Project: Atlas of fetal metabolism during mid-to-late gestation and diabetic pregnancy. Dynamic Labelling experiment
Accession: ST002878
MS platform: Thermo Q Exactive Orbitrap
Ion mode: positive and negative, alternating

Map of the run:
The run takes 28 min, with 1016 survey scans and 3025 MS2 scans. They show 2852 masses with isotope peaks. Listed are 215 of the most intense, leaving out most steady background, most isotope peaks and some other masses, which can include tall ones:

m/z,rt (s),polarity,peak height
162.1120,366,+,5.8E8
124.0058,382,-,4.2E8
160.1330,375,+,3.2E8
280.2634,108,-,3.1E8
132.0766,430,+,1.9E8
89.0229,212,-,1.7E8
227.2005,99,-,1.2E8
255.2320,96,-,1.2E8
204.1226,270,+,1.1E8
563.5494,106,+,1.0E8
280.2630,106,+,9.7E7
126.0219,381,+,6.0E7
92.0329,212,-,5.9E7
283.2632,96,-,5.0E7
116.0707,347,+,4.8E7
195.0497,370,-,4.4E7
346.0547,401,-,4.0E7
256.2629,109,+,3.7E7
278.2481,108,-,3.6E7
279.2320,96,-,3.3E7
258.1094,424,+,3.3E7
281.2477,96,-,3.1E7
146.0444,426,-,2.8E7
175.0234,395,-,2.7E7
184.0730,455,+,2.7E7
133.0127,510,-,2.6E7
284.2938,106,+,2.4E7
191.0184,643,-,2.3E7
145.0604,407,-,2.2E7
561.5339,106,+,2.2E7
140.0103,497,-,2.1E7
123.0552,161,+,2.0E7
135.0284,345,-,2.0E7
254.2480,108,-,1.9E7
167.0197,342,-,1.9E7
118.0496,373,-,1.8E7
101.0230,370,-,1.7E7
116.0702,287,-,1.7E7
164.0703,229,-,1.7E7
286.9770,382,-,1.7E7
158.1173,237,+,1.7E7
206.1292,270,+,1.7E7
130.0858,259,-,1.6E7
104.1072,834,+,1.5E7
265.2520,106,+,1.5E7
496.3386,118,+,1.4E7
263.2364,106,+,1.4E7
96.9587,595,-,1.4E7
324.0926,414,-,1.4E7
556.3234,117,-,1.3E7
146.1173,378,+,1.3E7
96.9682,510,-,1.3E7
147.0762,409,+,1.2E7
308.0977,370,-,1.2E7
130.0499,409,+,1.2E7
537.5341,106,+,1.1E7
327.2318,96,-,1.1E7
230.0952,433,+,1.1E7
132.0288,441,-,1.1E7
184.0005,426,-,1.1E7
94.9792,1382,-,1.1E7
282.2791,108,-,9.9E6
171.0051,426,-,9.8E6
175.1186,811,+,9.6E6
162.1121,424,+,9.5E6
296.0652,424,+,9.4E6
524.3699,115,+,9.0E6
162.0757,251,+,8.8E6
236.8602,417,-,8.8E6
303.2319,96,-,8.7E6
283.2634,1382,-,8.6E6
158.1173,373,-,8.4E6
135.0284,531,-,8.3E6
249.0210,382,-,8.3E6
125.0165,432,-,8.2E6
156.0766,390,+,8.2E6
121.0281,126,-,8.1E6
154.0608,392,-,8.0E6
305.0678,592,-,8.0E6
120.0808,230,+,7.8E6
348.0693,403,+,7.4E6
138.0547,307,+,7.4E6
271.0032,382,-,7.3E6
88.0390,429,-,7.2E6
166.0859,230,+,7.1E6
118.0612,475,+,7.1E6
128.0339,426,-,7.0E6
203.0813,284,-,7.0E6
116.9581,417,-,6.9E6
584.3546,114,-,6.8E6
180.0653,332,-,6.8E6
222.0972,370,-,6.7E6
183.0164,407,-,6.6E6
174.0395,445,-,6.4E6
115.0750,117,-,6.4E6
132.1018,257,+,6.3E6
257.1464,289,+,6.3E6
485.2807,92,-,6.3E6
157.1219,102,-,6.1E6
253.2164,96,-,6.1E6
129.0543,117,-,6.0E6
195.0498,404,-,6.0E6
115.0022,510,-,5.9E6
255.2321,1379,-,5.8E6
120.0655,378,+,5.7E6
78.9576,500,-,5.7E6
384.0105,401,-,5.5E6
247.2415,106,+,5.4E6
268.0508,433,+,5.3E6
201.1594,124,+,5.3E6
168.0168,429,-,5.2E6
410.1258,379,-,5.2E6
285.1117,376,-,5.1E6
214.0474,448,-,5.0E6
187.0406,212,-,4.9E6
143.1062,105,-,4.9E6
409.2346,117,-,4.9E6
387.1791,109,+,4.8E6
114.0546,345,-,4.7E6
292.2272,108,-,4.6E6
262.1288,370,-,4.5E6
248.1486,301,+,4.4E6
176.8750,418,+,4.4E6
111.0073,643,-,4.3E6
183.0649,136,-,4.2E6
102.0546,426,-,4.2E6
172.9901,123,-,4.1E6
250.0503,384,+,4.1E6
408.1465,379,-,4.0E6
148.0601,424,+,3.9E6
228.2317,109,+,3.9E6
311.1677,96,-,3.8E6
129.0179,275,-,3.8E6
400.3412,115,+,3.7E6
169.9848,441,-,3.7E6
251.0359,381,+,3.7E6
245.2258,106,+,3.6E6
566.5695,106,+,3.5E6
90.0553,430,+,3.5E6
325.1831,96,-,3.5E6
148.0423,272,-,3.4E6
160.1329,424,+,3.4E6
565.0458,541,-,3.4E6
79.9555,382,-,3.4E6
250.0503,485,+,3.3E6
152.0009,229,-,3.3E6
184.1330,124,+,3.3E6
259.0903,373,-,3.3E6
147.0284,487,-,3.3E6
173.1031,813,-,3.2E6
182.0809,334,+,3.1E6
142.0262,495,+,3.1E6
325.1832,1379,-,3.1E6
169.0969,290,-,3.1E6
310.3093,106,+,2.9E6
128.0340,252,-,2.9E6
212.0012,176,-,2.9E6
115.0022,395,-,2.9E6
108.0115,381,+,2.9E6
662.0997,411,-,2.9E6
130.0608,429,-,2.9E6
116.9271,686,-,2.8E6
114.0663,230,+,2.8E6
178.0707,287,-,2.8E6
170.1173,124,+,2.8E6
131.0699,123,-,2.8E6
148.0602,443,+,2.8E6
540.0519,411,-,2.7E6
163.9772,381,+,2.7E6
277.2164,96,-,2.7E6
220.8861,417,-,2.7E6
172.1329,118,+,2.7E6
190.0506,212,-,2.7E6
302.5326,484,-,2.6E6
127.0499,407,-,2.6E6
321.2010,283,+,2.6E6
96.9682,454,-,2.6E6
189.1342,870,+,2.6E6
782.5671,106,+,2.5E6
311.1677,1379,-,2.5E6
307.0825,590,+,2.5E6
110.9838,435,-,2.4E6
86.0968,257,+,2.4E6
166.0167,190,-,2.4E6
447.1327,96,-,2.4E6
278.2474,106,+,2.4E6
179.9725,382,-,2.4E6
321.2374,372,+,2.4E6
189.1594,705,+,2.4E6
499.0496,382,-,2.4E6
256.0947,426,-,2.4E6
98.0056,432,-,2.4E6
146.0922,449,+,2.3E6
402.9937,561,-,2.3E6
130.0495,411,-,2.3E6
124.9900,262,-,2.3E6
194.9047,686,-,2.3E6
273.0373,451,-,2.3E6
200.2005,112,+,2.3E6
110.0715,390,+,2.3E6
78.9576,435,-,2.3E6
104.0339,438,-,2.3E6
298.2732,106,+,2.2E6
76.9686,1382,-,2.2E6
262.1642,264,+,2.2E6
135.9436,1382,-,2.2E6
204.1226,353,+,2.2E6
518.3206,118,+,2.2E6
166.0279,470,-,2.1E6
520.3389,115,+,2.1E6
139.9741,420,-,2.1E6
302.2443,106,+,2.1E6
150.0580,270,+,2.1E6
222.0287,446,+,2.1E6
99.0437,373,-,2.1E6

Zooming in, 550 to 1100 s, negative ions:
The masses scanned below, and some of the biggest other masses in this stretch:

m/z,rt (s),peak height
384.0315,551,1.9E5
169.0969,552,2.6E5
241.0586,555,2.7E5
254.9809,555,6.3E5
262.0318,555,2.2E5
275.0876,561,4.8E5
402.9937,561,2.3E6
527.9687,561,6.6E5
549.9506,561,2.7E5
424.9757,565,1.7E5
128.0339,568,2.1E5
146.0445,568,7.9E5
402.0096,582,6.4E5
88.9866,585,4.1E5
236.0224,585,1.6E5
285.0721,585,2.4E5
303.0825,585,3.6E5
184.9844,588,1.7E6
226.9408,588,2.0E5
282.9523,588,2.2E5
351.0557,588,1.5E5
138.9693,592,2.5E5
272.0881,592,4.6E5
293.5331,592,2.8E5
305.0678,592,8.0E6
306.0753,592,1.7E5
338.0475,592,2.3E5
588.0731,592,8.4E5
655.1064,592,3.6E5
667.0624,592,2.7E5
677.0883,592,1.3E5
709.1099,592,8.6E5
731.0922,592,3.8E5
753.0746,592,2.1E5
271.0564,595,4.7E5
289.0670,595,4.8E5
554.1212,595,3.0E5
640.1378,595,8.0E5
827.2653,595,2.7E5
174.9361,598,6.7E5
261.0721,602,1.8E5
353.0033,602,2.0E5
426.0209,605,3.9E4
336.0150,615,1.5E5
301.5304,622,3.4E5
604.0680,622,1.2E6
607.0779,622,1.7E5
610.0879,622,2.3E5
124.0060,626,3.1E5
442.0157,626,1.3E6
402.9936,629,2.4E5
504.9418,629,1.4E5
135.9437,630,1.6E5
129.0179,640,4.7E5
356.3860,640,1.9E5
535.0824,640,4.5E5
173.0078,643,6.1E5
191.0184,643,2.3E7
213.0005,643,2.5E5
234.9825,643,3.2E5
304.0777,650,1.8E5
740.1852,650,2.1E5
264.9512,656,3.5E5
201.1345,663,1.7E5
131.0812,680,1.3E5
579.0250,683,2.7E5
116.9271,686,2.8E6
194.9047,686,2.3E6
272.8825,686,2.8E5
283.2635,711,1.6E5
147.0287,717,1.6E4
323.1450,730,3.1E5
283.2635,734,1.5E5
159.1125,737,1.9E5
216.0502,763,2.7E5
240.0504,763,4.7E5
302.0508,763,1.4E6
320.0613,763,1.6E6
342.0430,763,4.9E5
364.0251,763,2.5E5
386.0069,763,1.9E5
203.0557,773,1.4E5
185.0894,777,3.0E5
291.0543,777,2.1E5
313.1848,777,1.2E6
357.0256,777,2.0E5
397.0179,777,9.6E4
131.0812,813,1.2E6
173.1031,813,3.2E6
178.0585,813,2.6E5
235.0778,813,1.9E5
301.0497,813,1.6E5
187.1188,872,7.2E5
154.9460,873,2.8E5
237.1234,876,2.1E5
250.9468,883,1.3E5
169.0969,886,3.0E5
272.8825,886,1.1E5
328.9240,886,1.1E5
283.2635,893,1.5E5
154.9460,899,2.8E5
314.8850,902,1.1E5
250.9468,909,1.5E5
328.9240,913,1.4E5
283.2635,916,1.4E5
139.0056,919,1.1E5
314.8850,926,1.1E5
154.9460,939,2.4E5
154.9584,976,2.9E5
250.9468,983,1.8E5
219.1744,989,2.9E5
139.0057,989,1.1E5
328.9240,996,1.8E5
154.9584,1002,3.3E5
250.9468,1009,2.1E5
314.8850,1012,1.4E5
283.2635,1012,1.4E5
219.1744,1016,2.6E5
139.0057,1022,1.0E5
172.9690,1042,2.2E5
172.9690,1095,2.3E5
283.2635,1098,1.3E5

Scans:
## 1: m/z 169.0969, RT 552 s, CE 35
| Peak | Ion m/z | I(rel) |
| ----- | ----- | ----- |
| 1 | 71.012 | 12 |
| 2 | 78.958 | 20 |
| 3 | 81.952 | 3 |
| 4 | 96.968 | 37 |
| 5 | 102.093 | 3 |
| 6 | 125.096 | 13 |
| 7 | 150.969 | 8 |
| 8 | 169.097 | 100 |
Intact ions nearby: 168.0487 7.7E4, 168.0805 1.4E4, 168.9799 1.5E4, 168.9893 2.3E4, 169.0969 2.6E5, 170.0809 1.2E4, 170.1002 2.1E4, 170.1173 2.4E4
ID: Best ion formula, uncertain: C8H13N2O2-. The call may need more than this one scan.

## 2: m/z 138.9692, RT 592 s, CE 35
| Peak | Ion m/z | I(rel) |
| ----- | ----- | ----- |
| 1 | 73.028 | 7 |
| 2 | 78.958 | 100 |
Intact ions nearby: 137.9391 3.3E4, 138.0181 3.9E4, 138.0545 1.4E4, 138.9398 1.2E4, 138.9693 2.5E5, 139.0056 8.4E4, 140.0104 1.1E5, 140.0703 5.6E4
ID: Likely inorganic or metal-containing ion.

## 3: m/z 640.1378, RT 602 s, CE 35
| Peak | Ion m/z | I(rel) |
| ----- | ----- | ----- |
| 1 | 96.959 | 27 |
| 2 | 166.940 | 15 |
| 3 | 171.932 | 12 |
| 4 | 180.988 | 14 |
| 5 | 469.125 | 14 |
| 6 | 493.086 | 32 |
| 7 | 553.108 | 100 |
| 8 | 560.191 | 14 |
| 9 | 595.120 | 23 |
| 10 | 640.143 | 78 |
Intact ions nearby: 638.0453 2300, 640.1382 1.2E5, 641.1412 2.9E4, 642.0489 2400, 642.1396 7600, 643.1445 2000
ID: Level 4: C23H28FN9O8S2 | [M-H]-.
Peaks:
- m/z 640.143 precursor
- m/z 595.120 C22H24FN8O7S2- loss of CH3NO
- m/z 166.940 C2FN2O2S2-
- m/z 96.959 CH2FS2-

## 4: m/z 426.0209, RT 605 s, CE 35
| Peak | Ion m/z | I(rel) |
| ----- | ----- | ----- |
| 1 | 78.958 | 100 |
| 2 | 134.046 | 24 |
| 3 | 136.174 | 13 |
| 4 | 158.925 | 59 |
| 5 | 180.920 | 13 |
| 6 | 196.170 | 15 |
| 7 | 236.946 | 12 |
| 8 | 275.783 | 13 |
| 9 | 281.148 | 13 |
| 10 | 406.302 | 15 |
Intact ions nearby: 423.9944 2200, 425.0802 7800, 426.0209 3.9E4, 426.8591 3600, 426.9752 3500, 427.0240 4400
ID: Ion formula C10H14N5O10P2-; adduct and structure open.

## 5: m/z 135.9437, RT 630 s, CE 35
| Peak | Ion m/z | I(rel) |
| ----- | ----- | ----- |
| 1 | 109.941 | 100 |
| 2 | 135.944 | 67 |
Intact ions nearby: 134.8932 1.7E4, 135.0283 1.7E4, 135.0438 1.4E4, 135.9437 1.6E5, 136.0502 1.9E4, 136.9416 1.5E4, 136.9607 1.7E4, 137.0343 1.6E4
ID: Likely inorganic or metal-containing ion.

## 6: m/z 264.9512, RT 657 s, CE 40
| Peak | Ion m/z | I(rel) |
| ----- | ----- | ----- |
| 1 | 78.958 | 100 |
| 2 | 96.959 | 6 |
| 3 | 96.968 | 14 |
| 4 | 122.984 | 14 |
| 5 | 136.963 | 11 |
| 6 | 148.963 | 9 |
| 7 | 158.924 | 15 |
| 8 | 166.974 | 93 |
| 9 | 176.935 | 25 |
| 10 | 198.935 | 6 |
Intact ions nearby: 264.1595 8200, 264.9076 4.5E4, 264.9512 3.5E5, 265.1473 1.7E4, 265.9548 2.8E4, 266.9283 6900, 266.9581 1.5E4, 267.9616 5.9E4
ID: [M-H]- of C3H8O10P2, probably 2,3-Bisphosphoglyceric acid, O=C(O)C(COP(=O)(O)O)OP(=O)(O)O.

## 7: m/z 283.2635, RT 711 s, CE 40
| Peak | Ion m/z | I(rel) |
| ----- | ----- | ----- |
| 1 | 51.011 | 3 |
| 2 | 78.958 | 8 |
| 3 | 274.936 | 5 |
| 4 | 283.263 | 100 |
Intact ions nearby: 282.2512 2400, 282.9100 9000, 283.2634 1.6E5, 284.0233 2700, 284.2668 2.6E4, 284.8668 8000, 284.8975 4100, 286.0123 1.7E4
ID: Ion formula C18H35O2-; adduct and structure open.

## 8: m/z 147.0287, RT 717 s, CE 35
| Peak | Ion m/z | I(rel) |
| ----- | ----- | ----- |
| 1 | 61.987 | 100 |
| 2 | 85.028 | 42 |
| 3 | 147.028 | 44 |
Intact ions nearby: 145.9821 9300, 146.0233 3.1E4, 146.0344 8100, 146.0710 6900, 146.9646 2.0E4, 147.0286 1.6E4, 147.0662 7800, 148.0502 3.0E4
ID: Best ion formula, uncertain: C5H7O5-. A better scan would help confirm this. Some main peaks are unassigned, so the spectrum may be mixed. The spectrum may be mixed.

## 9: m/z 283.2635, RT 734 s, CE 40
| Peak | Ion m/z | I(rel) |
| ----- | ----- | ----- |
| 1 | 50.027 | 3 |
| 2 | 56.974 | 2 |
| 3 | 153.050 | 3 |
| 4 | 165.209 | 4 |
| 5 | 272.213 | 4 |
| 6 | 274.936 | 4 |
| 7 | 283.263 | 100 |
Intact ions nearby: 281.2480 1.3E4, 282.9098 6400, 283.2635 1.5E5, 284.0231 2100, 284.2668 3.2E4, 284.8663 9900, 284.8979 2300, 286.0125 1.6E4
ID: Best ion formula, uncertain: C18H35O2-.

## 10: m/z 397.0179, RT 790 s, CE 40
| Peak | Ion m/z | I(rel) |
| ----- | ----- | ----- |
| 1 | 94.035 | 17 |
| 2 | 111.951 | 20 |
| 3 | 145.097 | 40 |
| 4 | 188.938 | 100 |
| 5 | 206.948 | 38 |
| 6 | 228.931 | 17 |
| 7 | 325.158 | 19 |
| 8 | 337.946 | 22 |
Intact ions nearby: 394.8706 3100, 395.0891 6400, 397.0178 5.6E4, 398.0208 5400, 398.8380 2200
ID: Likely inorganic or metal-containing ion.

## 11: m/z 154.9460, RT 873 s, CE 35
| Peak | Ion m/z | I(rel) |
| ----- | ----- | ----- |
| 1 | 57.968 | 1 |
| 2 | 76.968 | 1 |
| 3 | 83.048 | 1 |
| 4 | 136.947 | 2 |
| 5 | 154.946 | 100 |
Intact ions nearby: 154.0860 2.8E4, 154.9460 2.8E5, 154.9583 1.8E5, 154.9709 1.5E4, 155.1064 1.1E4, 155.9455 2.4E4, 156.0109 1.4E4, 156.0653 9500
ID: Likely inorganic or metal-containing ion.

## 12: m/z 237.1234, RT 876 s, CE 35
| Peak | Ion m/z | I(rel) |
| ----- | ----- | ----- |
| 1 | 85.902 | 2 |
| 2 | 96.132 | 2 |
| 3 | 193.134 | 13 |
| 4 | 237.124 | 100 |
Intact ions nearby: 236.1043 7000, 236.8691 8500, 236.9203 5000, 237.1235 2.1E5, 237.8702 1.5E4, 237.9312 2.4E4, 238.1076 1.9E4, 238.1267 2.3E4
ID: Ion formula C12H17N2O3-; adduct and structure open. A better scan would help confirm this.

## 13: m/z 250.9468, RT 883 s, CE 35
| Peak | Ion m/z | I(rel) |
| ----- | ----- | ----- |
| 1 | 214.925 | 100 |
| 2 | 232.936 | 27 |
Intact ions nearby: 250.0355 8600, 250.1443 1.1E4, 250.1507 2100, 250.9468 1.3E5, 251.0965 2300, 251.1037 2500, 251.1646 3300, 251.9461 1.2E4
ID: Likely inorganic or metal-containing ion.

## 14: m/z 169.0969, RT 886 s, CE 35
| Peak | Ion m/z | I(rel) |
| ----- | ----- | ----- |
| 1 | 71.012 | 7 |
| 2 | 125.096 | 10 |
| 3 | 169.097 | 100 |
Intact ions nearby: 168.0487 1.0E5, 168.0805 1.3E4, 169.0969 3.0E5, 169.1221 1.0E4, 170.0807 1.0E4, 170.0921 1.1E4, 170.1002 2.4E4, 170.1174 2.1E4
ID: Ion formula C8H13N2O2-; adduct and structure open. A better scan would help confirm this.

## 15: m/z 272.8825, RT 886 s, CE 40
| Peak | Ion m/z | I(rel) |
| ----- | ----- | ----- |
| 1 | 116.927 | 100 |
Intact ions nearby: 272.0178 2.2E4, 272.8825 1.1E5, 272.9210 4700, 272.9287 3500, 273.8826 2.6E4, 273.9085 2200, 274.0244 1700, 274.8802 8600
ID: Likely inorganic or metal-containing ion.

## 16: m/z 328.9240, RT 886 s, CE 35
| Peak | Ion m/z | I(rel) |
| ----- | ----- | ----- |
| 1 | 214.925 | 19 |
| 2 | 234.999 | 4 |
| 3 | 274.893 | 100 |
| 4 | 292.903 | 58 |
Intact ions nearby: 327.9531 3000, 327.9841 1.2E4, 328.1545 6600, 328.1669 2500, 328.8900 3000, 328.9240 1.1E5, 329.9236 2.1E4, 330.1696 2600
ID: Likely inorganic or metal-containing ion.

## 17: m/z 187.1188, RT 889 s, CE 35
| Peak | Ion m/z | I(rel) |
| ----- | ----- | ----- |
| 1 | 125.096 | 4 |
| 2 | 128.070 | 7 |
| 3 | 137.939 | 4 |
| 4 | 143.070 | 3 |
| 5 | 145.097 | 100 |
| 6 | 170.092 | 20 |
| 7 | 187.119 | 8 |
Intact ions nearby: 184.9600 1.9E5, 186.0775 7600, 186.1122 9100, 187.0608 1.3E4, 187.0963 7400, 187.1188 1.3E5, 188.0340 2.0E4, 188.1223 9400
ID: Likely formula C7H16N4O2 ([M-H]-, ion C7H15N4O2-).

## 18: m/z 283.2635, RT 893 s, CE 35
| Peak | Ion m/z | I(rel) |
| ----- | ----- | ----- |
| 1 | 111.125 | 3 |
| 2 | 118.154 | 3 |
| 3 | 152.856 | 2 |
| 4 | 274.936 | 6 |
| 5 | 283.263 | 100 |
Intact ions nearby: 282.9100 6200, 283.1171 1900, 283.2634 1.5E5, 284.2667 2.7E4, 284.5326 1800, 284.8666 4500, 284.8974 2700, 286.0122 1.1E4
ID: Ion formula C18H35O2-; adduct and structure open.

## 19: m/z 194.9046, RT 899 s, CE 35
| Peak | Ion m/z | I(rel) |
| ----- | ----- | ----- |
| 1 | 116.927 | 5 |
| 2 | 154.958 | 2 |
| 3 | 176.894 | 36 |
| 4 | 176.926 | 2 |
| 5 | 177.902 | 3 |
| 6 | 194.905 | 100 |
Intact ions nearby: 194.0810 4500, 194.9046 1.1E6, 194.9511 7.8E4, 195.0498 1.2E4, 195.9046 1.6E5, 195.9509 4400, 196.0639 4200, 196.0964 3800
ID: Likely inorganic or metal-containing ion.

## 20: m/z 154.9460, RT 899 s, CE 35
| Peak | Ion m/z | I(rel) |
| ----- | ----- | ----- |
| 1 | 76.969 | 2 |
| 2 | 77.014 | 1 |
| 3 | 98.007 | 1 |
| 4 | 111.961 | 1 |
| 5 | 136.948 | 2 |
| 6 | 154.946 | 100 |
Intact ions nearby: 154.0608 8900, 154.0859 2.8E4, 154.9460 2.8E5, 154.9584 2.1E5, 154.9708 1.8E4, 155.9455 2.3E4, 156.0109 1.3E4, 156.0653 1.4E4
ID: Likely inorganic or metal-containing ion.

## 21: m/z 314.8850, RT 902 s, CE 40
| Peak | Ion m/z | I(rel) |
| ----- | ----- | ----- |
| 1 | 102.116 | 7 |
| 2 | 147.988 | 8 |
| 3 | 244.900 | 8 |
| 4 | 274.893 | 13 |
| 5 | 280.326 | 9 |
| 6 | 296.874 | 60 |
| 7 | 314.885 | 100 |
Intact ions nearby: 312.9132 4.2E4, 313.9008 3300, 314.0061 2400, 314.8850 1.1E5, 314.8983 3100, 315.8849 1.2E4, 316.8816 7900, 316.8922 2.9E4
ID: Likely inorganic or metal-containing ion.

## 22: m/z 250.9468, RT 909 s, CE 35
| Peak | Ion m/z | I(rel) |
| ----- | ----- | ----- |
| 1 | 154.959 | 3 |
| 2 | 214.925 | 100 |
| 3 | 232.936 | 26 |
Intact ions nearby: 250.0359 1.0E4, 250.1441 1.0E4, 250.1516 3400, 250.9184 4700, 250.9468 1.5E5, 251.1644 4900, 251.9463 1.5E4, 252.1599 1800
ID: Likely inorganic or metal-containing ion.

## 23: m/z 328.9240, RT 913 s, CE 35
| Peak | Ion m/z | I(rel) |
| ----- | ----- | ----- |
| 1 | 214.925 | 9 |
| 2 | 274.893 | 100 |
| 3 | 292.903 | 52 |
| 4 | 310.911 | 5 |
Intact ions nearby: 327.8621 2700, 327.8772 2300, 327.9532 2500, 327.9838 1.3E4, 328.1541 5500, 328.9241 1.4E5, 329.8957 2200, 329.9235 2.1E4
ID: Likely inorganic or metal-containing ion.

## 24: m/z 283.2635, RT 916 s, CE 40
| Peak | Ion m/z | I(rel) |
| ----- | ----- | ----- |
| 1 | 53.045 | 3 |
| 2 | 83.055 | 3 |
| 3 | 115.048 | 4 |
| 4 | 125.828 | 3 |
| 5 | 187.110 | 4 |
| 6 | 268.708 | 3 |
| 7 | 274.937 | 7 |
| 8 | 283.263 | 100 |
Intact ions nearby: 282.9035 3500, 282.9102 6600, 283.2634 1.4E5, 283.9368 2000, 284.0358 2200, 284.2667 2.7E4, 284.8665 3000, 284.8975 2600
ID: Best ion formula, uncertain: C18H35O2-.

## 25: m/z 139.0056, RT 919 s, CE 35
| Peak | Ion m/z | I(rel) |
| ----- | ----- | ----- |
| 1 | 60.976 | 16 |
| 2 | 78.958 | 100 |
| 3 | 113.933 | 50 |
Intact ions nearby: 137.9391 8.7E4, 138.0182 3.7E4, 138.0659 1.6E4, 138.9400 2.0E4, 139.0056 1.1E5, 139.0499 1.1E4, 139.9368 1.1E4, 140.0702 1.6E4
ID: Likely inorganic or metal-containing ion. A better scan would help confirm this.

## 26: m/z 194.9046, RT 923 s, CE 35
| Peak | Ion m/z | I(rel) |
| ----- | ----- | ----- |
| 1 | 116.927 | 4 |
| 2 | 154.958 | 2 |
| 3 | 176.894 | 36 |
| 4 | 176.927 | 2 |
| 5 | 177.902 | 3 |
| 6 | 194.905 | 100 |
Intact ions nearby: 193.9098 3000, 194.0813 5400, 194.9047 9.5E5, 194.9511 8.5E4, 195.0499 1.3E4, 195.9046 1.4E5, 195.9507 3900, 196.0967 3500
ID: Likely inorganic or metal-containing ion.

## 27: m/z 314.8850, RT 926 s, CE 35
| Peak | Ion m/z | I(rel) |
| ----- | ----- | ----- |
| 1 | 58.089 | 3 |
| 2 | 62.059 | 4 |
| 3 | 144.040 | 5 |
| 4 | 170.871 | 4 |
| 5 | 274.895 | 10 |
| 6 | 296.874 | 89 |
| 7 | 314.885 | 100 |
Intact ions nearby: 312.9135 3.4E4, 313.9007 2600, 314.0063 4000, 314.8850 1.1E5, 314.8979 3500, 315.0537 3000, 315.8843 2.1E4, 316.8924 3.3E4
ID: Likely inorganic or metal-containing ion.

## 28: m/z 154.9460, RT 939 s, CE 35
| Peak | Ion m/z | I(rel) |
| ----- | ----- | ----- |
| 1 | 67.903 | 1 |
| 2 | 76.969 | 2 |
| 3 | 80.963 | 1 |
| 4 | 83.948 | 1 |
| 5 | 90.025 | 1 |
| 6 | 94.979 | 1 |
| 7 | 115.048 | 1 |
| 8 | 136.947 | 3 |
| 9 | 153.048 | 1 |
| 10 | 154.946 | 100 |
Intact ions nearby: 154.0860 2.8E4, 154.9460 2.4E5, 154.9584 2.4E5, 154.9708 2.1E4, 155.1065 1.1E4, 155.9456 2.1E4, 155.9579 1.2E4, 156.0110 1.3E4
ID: Likely inorganic or metal-containing ion. The spectrum may be mixed.

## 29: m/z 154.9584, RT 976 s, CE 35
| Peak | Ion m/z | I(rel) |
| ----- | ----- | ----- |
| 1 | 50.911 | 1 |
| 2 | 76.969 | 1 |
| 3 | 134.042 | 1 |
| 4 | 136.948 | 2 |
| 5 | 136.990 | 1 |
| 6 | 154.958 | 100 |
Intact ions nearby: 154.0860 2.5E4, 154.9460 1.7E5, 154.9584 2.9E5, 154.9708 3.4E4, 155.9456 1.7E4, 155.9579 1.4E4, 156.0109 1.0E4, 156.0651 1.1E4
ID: Likely inorganic or metal-containing ion.

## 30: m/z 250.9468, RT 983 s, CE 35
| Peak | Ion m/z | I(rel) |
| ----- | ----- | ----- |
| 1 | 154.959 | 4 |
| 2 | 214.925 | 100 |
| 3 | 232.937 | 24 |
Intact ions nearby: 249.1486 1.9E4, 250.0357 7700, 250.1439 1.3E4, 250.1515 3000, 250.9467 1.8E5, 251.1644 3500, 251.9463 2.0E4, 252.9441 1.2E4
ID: Likely inorganic or metal-containing ion. A better scan would help confirm this.

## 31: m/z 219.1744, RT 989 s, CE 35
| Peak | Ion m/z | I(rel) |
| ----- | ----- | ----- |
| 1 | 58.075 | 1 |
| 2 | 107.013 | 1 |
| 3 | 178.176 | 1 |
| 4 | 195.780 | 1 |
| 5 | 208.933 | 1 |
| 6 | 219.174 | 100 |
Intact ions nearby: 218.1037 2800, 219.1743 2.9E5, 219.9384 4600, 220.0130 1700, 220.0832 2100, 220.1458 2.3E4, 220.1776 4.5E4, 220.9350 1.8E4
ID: Best ion formula, uncertain: C15H23O-.

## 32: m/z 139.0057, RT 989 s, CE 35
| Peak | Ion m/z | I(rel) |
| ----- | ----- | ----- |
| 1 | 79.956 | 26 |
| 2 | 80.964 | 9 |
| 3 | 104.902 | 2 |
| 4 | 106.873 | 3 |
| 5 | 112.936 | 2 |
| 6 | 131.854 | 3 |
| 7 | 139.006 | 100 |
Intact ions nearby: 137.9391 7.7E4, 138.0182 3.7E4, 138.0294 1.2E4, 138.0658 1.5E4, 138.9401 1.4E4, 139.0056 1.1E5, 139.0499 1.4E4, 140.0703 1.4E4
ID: Likely inorganic or metal-containing ion.

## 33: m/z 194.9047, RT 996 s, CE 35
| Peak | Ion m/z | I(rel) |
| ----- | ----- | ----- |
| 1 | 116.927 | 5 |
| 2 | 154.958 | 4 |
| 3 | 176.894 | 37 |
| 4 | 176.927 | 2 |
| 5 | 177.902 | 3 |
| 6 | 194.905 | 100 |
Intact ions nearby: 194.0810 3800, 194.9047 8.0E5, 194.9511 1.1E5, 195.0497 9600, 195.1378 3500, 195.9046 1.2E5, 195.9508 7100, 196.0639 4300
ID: Likely inorganic or metal-containing ion.

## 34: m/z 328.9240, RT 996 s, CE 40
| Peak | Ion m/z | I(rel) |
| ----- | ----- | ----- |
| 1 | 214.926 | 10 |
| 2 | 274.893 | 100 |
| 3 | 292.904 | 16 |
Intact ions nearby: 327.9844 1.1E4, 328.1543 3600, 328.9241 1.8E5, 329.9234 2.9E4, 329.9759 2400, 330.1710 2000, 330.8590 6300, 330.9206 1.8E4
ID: Likely inorganic or metal-containing ion.

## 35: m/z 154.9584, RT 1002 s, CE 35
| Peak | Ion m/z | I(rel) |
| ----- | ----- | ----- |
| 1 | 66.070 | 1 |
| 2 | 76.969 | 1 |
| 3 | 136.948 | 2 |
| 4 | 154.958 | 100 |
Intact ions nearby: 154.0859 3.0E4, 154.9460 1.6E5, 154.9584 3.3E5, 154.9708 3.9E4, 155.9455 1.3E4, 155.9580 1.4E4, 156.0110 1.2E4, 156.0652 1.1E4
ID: Likely inorganic or metal-containing ion. A better scan would help confirm this.

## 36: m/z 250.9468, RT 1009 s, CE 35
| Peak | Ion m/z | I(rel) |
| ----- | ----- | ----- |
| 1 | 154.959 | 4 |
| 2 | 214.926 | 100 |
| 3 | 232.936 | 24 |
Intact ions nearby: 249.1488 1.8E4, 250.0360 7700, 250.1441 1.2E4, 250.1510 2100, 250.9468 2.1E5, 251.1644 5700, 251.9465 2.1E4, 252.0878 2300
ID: Likely inorganic or metal-containing ion.

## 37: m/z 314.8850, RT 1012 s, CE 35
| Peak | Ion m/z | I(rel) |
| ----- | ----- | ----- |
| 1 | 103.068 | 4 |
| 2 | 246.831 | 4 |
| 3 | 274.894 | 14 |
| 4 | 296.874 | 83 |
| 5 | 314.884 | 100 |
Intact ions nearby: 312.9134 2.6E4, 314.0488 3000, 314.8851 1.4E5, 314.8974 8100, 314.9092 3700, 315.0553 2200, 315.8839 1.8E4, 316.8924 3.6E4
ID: Likely inorganic or metal-containing ion.

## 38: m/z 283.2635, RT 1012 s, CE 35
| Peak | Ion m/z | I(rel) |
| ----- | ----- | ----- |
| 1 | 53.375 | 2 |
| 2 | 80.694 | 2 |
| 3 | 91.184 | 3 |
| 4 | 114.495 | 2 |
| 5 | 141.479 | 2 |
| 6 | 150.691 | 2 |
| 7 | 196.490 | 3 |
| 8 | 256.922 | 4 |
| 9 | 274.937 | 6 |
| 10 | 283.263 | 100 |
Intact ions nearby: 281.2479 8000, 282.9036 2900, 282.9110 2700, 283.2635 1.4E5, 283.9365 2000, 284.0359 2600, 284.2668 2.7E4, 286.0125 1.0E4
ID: Ion formula C18H35O2-; adduct and structure open. A better scan would help confirm this.

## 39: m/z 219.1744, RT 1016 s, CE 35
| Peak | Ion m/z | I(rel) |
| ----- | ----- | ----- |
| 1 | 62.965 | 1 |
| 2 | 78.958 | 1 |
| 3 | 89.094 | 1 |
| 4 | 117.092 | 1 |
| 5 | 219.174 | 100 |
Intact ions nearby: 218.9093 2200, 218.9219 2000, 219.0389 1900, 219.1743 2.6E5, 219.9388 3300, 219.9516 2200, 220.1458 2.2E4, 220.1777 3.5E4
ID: Best ion formula, uncertain: C15H23O-.

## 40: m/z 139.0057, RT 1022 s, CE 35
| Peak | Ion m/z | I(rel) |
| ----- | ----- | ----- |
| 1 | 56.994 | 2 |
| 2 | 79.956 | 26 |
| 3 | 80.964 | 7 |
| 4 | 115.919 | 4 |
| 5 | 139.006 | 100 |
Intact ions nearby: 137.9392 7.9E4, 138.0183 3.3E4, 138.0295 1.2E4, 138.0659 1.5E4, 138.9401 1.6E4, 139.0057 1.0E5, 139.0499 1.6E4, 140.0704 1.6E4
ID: Likely inorganic or metal-containing ion.

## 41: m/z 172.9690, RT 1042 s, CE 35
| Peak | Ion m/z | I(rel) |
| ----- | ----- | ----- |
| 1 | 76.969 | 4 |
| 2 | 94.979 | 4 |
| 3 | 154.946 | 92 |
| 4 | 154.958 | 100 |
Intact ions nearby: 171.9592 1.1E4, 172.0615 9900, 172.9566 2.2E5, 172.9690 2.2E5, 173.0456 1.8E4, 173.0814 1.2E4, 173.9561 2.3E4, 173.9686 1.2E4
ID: Likely inorganic or metal-containing ion. The spectrum may be mixed.

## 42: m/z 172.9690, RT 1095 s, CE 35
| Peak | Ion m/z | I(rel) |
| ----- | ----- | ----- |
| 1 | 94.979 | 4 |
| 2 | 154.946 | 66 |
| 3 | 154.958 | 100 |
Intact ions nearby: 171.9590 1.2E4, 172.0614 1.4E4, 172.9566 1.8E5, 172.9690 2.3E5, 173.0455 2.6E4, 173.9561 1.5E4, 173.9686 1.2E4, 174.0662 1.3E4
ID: Likely inorganic or metal-containing ion.

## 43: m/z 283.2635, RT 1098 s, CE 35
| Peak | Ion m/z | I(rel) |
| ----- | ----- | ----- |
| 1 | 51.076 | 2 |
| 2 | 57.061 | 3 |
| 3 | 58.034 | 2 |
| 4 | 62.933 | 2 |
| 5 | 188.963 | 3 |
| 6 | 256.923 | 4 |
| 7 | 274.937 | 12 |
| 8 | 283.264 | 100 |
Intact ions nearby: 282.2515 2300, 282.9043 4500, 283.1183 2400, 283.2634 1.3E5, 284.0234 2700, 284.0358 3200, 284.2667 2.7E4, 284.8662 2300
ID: Best ion formula, uncertain: C18H35O2-.

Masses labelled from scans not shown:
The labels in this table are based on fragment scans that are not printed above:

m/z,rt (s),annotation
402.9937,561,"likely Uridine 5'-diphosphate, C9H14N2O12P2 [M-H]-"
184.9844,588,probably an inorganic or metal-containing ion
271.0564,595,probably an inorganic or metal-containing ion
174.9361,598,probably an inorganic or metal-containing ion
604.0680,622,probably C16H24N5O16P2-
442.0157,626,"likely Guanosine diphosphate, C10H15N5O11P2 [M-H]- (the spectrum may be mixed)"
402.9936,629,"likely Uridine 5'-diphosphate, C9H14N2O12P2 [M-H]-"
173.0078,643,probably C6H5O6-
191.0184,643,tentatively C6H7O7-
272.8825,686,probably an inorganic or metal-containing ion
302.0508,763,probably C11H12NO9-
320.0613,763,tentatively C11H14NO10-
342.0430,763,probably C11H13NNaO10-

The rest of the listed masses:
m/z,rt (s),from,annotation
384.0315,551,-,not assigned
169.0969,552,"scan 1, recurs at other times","tentatively C8H13N2O2- (perhaps background, or a peak's tail)"
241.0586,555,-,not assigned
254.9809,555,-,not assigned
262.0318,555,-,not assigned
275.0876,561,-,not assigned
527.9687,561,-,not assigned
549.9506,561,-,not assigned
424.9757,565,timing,probably [M+Na-2H]- of the molecule that gives 402.9937 (likely Uridine 5'-diphosphate)
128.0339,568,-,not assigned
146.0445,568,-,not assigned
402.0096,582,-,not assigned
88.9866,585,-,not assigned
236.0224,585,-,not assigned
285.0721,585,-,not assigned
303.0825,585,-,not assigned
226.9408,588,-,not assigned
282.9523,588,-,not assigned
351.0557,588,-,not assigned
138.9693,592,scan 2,probably an inorganic or metal-containing ion
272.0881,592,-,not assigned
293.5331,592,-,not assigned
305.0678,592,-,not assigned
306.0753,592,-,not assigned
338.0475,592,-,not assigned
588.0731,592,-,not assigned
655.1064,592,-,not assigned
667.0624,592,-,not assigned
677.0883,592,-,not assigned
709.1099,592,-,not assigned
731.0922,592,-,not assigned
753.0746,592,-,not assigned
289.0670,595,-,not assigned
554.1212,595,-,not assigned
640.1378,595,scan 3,probably C23H28FN9O8S2 [M-H]-
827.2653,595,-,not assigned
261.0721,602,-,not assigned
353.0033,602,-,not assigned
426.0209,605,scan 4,probably C10H14N5O10P2-
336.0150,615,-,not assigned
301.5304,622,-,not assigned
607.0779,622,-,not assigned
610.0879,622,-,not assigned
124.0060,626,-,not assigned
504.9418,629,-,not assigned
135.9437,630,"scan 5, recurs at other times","probably an inorganic or metal-containing ion (perhaps background, or a peak's tail)"
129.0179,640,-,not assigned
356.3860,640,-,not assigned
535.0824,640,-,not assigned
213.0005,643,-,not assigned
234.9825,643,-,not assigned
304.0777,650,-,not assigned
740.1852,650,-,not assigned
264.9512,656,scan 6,"likely 2,3-Bisphosphoglyceric acid, C3H8O10P2 [M-H]-"
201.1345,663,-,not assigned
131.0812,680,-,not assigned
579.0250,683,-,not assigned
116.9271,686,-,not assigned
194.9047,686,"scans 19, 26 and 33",probably an inorganic or metal-containing ion
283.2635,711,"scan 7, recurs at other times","probably C18H35O2- (perhaps background, or a peak's tail)"
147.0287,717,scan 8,tentatively C5H7O5- (the spectrum may be mixed)
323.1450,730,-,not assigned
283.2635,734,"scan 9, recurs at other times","tentatively C18H35O2- (perhaps background, or a peak's tail)"
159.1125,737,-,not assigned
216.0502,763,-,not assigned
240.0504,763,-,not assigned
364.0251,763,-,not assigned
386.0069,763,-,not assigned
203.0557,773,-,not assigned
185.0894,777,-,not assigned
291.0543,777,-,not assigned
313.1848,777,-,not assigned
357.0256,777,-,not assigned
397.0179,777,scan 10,probably an inorganic or metal-containing ion
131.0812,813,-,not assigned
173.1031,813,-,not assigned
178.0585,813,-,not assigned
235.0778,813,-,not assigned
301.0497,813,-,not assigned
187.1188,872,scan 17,probably C7H16N4O2 [M-H]-
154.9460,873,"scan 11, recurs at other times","probably an inorganic or metal-containing ion (perhaps background, or a peak's tail)"
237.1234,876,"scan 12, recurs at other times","probably C12H17N2O3- (perhaps background, or a peak's tail)"
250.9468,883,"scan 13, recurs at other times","probably an inorganic or metal-containing ion (perhaps background, or a peak's tail)"
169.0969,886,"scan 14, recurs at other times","probably C8H13N2O2- (perhaps background, or a peak's tail)"
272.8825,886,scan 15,probably an inorganic or metal-containing ion
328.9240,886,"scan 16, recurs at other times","probably an inorganic or metal-containing ion (perhaps background, or a peak's tail)"
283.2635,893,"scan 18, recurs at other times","probably C18H35O2- (perhaps background, or a peak's tail)"
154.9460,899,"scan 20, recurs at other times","probably an inorganic or metal-containing ion (perhaps background, or a peak's tail)"
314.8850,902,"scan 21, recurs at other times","probably an inorganic or metal-containing ion (perhaps background, or a peak's tail)"
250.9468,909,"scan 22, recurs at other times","probably an inorganic or metal-containing ion (perhaps background, or a peak's tail)"
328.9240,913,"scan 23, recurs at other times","probably an inorganic or metal-containing ion (perhaps background, or a peak's tail)"
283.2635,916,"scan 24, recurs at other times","tentatively C18H35O2- (perhaps background, or a peak's tail)"
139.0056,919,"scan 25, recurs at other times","probably an inorganic or metal-containing ion (perhaps background, or a peak's tail)"
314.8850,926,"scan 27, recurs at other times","probably an inorganic or metal-containing ion (perhaps background, or a peak's tail)"
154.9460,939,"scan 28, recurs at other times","probably an inorganic or metal-containing ion (perhaps background, or a peak's tail)"
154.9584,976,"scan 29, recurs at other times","probably an inorganic or metal-containing ion (perhaps background, or a peak's tail)"
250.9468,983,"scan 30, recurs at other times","probably an inorganic or metal-containing ion (perhaps background, or a peak's tail)"
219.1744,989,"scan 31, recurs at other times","tentatively C15H23O- (perhaps background, or a peak's tail)"
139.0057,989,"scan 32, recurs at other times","probably an inorganic or metal-containing ion (perhaps background, or a peak's tail)"
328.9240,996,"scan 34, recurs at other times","probably an inorganic or metal-containing ion (perhaps background, or a peak's tail)"
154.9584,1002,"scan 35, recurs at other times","probably an inorganic or metal-containing ion (perhaps background, or a peak's tail)"
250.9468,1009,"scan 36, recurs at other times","probably an inorganic or metal-containing ion (perhaps background, or a peak's tail)"
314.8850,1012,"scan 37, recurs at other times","probably an inorganic or metal-containing ion (perhaps background, or a peak's tail)"
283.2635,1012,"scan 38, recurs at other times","probably C18H35O2- (perhaps background, or a peak's tail)"
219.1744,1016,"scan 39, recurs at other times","tentatively C15H23O- (perhaps background, or a peak's tail)"
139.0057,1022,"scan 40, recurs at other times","probably an inorganic or metal-containing ion (perhaps background, or a peak's tail)"
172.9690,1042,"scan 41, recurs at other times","probably an inorganic or metal-containing ion (perhaps background, or a peak's tail)"
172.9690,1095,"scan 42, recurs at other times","probably an inorganic or metal-containing ion (perhaps background, or a peak's tail)"
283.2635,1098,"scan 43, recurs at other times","tentatively C18H35O2- (perhaps background, or a peak's tail)"

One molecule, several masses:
- At 561 s, 2 masses probably come from one molecule, likely Uridine 5'-diphosphate (C9H14N2O12P2): 402.9937 [M-H]- and 424.9757 [M+Na-2H]-.